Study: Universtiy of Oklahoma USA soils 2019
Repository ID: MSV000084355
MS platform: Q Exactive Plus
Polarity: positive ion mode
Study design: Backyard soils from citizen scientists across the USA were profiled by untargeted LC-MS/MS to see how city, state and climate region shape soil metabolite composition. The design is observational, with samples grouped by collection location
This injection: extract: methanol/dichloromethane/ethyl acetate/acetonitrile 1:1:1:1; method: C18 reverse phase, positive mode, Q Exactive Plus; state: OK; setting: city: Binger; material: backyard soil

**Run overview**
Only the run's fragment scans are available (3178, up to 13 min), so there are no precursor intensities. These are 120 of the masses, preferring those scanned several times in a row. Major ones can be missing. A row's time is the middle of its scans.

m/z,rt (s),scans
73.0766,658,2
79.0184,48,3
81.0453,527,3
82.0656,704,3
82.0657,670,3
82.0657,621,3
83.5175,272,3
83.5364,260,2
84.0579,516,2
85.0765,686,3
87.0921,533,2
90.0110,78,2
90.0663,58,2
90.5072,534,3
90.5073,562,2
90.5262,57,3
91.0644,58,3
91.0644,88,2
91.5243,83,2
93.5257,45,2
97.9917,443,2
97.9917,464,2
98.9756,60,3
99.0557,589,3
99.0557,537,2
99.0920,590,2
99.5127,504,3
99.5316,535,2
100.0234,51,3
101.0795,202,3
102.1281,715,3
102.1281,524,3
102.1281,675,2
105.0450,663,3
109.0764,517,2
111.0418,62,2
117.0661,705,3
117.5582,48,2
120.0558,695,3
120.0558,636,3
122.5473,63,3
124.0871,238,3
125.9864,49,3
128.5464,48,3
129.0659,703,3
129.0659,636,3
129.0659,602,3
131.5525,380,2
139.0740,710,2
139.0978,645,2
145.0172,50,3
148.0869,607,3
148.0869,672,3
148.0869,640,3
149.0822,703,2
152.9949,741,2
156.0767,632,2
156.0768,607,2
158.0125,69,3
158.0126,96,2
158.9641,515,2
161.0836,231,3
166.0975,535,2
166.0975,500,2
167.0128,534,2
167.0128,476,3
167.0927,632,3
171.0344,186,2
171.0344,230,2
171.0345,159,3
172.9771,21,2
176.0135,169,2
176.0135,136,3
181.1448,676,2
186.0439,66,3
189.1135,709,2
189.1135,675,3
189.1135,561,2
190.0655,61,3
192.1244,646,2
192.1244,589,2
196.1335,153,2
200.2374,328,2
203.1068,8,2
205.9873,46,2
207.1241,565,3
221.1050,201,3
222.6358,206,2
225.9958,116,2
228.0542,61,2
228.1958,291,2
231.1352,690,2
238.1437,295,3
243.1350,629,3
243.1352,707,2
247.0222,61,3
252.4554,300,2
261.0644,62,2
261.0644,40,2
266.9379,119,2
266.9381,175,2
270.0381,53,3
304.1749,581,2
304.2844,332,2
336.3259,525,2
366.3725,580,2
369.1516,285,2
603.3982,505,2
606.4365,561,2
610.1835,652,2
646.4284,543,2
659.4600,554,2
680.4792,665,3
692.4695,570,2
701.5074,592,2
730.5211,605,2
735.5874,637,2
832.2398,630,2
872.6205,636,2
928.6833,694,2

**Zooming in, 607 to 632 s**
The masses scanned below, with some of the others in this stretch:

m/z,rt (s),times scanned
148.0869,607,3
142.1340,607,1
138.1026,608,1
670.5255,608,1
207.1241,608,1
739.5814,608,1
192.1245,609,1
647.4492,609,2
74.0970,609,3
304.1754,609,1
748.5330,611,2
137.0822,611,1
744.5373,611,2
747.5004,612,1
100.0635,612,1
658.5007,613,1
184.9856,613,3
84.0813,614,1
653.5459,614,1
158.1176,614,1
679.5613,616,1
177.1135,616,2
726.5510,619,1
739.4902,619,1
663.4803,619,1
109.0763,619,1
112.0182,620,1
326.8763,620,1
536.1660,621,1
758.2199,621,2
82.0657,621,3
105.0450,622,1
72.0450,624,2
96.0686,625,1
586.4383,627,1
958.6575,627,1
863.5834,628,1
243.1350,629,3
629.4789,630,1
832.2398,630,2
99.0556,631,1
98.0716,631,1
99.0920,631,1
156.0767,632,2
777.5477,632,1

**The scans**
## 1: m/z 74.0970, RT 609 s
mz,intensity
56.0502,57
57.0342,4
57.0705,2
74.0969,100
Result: Best ion formula, uncertain: C4H12N+.

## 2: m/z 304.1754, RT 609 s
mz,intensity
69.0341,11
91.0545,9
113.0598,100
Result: Likely C=C(C)C(=O)OCCOCCOCCOC(=O)C(=C)C (C14H22O6, [M+NH4]+). Estimated probability 0.75. Likely class: Carboxylic acids and derivatives.
Structure candidates for C14H22O6 [M+NH4]+, most likely first: C=C(C)C(=O)OCCOCCOCCOC(=O)C(=C)C: 75%; something else: 25%
Peaks: 113.0598 = C6H9O2+; 91.0545 = C7H7+; 69.0341 = C4H5O+

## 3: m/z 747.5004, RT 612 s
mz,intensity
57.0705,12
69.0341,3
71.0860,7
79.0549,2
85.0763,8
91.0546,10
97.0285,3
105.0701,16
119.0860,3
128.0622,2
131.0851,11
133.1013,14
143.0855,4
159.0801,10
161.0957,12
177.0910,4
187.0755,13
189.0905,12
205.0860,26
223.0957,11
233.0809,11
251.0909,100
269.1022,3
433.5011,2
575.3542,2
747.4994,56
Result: By mass alone: 133.1013 C10H13+, 131.0851 C10H11+, 105.0701 C8H9+, 91.0546 C7H7+, 85.0763 C4H9N2+, 71.0860 C5H11+, 57.0705 C4H9+. Candidate ion formulas, none certain: C50H67O5+, score 0.14. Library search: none.

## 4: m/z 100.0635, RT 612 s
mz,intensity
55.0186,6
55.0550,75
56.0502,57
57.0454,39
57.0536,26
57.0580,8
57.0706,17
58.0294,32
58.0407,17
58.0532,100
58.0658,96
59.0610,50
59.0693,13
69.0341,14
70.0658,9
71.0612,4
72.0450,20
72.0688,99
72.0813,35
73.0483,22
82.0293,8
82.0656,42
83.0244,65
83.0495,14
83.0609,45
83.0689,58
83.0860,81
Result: Neutral losses: CO to 72.0688, C2H2O to 58.0532. By mass alone: 83.0609 C4H7N2+, 72.0450 C3H6NO+, 70.0658 C4H8N+, 69.0341 C4H5O+, 59.0610 C2H7N2+, 58.0658 C3H8N+, 58.0294 C2H4NO+, 57.0454 C2H5N2+, 56.0502 C3H6N+, 55.0550 C4H7+, 55.0186 C3H3O+. Formula: undetermined. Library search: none.

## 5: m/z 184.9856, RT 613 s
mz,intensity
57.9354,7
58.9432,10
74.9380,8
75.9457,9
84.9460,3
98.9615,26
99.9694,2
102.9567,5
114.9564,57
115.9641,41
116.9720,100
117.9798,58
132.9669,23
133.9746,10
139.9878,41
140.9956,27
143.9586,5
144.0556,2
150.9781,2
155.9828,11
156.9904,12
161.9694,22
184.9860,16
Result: Likely inorganic or metal-containing ion. Estimated probability 0.80.

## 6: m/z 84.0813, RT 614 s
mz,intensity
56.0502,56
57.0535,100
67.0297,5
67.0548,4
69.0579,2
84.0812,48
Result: Likely formula C5H9N ([M+H]+, ion C5H10N+).

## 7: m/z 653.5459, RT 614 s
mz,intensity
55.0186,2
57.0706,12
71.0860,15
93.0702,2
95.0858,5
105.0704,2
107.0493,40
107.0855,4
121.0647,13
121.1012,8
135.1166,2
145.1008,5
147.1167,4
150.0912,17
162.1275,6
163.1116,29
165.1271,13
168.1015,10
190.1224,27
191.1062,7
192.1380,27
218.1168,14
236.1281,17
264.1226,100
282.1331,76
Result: Best ion formula, uncertain: C38H73N2O6+. This spectrum alone may not be enough to confirm it. Estimated probability 0.57.
Peaks: 282.1331 = C14H20NO5+; 264.1226 = C14H18NO4+; 236.1281 = C13H18NO3+; 218.1168 = C13H16NO2+; 192.1380 = C12H18NO+; 191.1062 = C12H15O2+; 190.1224 = C12H16NO+; 168.1015 = C9H14NO2+; 165.1271 = C11H17O+; 163.1116 = C11H15O+; 162.1275 = C11H16N+; 150.0912 = C9H12NO+; 145.1008 = C11H13+; 121.1012 = C9H13+; 121.0647 = C8H9O+; 107.0855 = C8H11+; 107.0493 = C7H7O+; 95.0858 = C7H11+; 71.0860 = C5H11+; 57.0706 = C4H9+

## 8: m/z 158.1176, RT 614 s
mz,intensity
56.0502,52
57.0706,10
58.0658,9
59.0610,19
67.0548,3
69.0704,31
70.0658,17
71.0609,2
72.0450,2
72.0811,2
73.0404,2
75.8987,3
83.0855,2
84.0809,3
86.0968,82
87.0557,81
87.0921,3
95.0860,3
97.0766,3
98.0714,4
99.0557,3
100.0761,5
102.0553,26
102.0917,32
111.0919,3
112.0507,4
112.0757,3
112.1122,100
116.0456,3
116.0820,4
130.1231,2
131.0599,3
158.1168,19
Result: Likely formula C8H15NO2 ([M+H]+, ion C8H16NO2+). Estimated probability 0.86.
Structure candidates for C8H15NO2 [M+H]+, most likely first: 2-(ethenylamino)-4-methylpentanoic acid, C=CNC(CC(C)C)C(=O)O: 13%; 2-methyl-4-(2-methylpropyl)-1,3-oxazolidin-5-one, CC(C)CC1NC(C)OC1=O: 4%; something else: 83%
Peaks: 158.1168 = C8H16NO2+ precursor; 112.1122 = C7H14N+; 102.0917 = C5H12NO+; 102.0553 = C4H8NO2+; 100.0761 = C5H10NO+; 86.0968 = C5H12N+; 70.0658 = C4H8N+; 69.0704 = C5H9+; 58.0658 = C3H8N+; 57.0706 = C4H9+; 56.0502 = C3H6N+

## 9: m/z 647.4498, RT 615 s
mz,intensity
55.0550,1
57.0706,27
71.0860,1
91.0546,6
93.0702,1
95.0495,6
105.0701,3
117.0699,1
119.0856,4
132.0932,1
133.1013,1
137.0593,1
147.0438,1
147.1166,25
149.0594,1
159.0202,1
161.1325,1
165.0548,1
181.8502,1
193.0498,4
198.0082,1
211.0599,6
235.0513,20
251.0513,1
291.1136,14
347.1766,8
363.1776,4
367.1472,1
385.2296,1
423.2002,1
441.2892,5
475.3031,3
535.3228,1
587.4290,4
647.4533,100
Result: Neutral losses: C2H4O2 to 587.4290. By mass alone: 147.1166 C11H15+, 119.0856 C9H11+, 105.0701 C8H9+, 91.0546 C7H7+, 57.0706 C4H9+. Possible markers: 91.0546 (benzyl or tropylium). Candidate ion formulas, none certain: C36H64NaO8+, score 0.10. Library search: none.

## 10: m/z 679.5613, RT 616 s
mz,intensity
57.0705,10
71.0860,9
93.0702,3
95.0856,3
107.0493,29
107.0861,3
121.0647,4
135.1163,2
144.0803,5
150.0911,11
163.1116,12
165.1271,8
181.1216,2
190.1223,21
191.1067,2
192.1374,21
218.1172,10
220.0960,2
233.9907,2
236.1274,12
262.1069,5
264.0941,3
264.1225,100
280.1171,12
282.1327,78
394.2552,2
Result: By mass alone: 71.0860 C5H11+, 57.0705 C4H9+. Candidate ion formulas, none certain: C40H75N2O6+, score 0.14. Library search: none.

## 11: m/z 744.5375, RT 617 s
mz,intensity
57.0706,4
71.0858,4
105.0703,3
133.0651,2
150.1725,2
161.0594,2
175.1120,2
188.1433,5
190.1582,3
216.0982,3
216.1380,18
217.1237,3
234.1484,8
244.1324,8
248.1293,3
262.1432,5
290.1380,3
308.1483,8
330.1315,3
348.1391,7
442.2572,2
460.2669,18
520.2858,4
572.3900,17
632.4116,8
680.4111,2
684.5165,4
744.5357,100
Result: Neutral losses: C2H4O2 to 684.5165. By mass alone: 105.0703 C8H9+, 71.0858 C5H11+, 57.0706 C4H9+. Formula: undetermined. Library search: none.

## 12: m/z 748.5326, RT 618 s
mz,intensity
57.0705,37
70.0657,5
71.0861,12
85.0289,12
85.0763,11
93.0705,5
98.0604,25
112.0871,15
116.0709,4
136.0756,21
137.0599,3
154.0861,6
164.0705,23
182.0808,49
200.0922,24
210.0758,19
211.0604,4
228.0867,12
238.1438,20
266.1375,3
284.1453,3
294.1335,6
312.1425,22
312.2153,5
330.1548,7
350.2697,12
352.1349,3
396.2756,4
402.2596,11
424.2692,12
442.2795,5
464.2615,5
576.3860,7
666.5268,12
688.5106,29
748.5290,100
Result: Neutral losses: C2H4O2 to 688.5106. By mass alone: 116.0709 C5H10NO2+, 93.0705 C7H9+, 85.0763 C4H9N2+, 85.0289 C4H5O2+, 71.0861 C5H11+, 70.0657 C4H8N+, 57.0705 C4H9+. Formula: undetermined. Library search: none.

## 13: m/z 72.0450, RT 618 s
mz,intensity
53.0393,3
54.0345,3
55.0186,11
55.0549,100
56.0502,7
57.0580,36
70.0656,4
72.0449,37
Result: The ion is C3H6NO+. May be an in-source fragment.

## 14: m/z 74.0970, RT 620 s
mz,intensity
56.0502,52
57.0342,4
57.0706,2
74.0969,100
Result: Best ion formula, uncertain: C4H12N+.

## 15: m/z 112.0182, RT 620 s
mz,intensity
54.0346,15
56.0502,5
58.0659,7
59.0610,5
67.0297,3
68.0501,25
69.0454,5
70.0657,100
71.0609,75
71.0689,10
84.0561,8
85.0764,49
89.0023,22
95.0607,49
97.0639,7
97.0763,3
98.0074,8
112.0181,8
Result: Formula: undetermined. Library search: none.

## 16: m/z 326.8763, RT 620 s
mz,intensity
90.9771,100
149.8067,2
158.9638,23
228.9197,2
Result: Likely salt cluster ion: C2H6O6Cl2Na4K+. Estimated probability 0.94.

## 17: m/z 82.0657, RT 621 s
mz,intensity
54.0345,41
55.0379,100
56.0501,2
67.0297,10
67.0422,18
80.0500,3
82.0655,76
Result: Likely formula C5H7N ([M+H]+, ion C5H8N+).

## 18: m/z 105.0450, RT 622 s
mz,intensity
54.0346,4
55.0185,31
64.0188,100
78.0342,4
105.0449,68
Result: Best ion formula, uncertain: C6H5N2+. A better scan would help confirm this. Estimated probability 0.89.
Peaks: 105.0449 = C6H5N2+ precursor; 64.0188 = C4H2N+

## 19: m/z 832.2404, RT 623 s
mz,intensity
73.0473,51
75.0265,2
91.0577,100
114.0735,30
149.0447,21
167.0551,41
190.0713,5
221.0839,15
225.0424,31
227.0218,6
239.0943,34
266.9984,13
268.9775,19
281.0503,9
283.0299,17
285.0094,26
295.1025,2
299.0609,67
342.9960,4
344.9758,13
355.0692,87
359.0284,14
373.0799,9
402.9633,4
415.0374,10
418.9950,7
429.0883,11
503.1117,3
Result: Likely siloxane background ion. Estimated probability 0.95.

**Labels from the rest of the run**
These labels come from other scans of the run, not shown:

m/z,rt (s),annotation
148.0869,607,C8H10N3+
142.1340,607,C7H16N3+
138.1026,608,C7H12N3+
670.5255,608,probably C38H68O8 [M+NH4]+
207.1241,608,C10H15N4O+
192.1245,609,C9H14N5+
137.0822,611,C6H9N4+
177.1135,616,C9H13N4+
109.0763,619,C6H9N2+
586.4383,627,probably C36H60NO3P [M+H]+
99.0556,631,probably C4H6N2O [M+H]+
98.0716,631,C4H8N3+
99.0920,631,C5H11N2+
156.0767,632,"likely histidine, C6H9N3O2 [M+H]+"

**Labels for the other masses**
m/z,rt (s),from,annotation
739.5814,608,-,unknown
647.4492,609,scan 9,unknown
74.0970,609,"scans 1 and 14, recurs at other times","tentatively C4H12N+ (perhaps background, or a peak's tail)"
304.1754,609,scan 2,"likely C=C(C)C(=O)OCCOCCOCCOC(=O)C(=C)C, C14H22O6 [M+NH4]+, usually a lab contaminant"
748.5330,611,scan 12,unknown
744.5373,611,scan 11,unknown
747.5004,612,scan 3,unknown
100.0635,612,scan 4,unknown
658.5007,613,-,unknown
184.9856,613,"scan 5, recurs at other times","probably an inorganic or metal-containing ion (perhaps background, or a peak's tail)"
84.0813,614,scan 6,probably C5H9N [M+H]+
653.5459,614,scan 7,tentatively C38H73N2O6+
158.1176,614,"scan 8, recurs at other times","probably C8H15NO2 [M+H]+ (perhaps background, or a peak's tail)"
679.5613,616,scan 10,unknown
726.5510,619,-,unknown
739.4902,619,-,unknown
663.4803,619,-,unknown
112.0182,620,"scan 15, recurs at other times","unknown (perhaps background, or a peak's tail)"
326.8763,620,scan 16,probably a salt cluster ion
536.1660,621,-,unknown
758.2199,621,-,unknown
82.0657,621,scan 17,probably C5H7N [M+H]+
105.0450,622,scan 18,tentatively C6H5N2+
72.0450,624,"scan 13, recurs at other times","probably C3H6NO+ (perhaps background, or a peak's tail)"
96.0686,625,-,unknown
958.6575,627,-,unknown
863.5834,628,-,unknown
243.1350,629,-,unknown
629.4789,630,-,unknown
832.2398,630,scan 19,probably a siloxane background ion
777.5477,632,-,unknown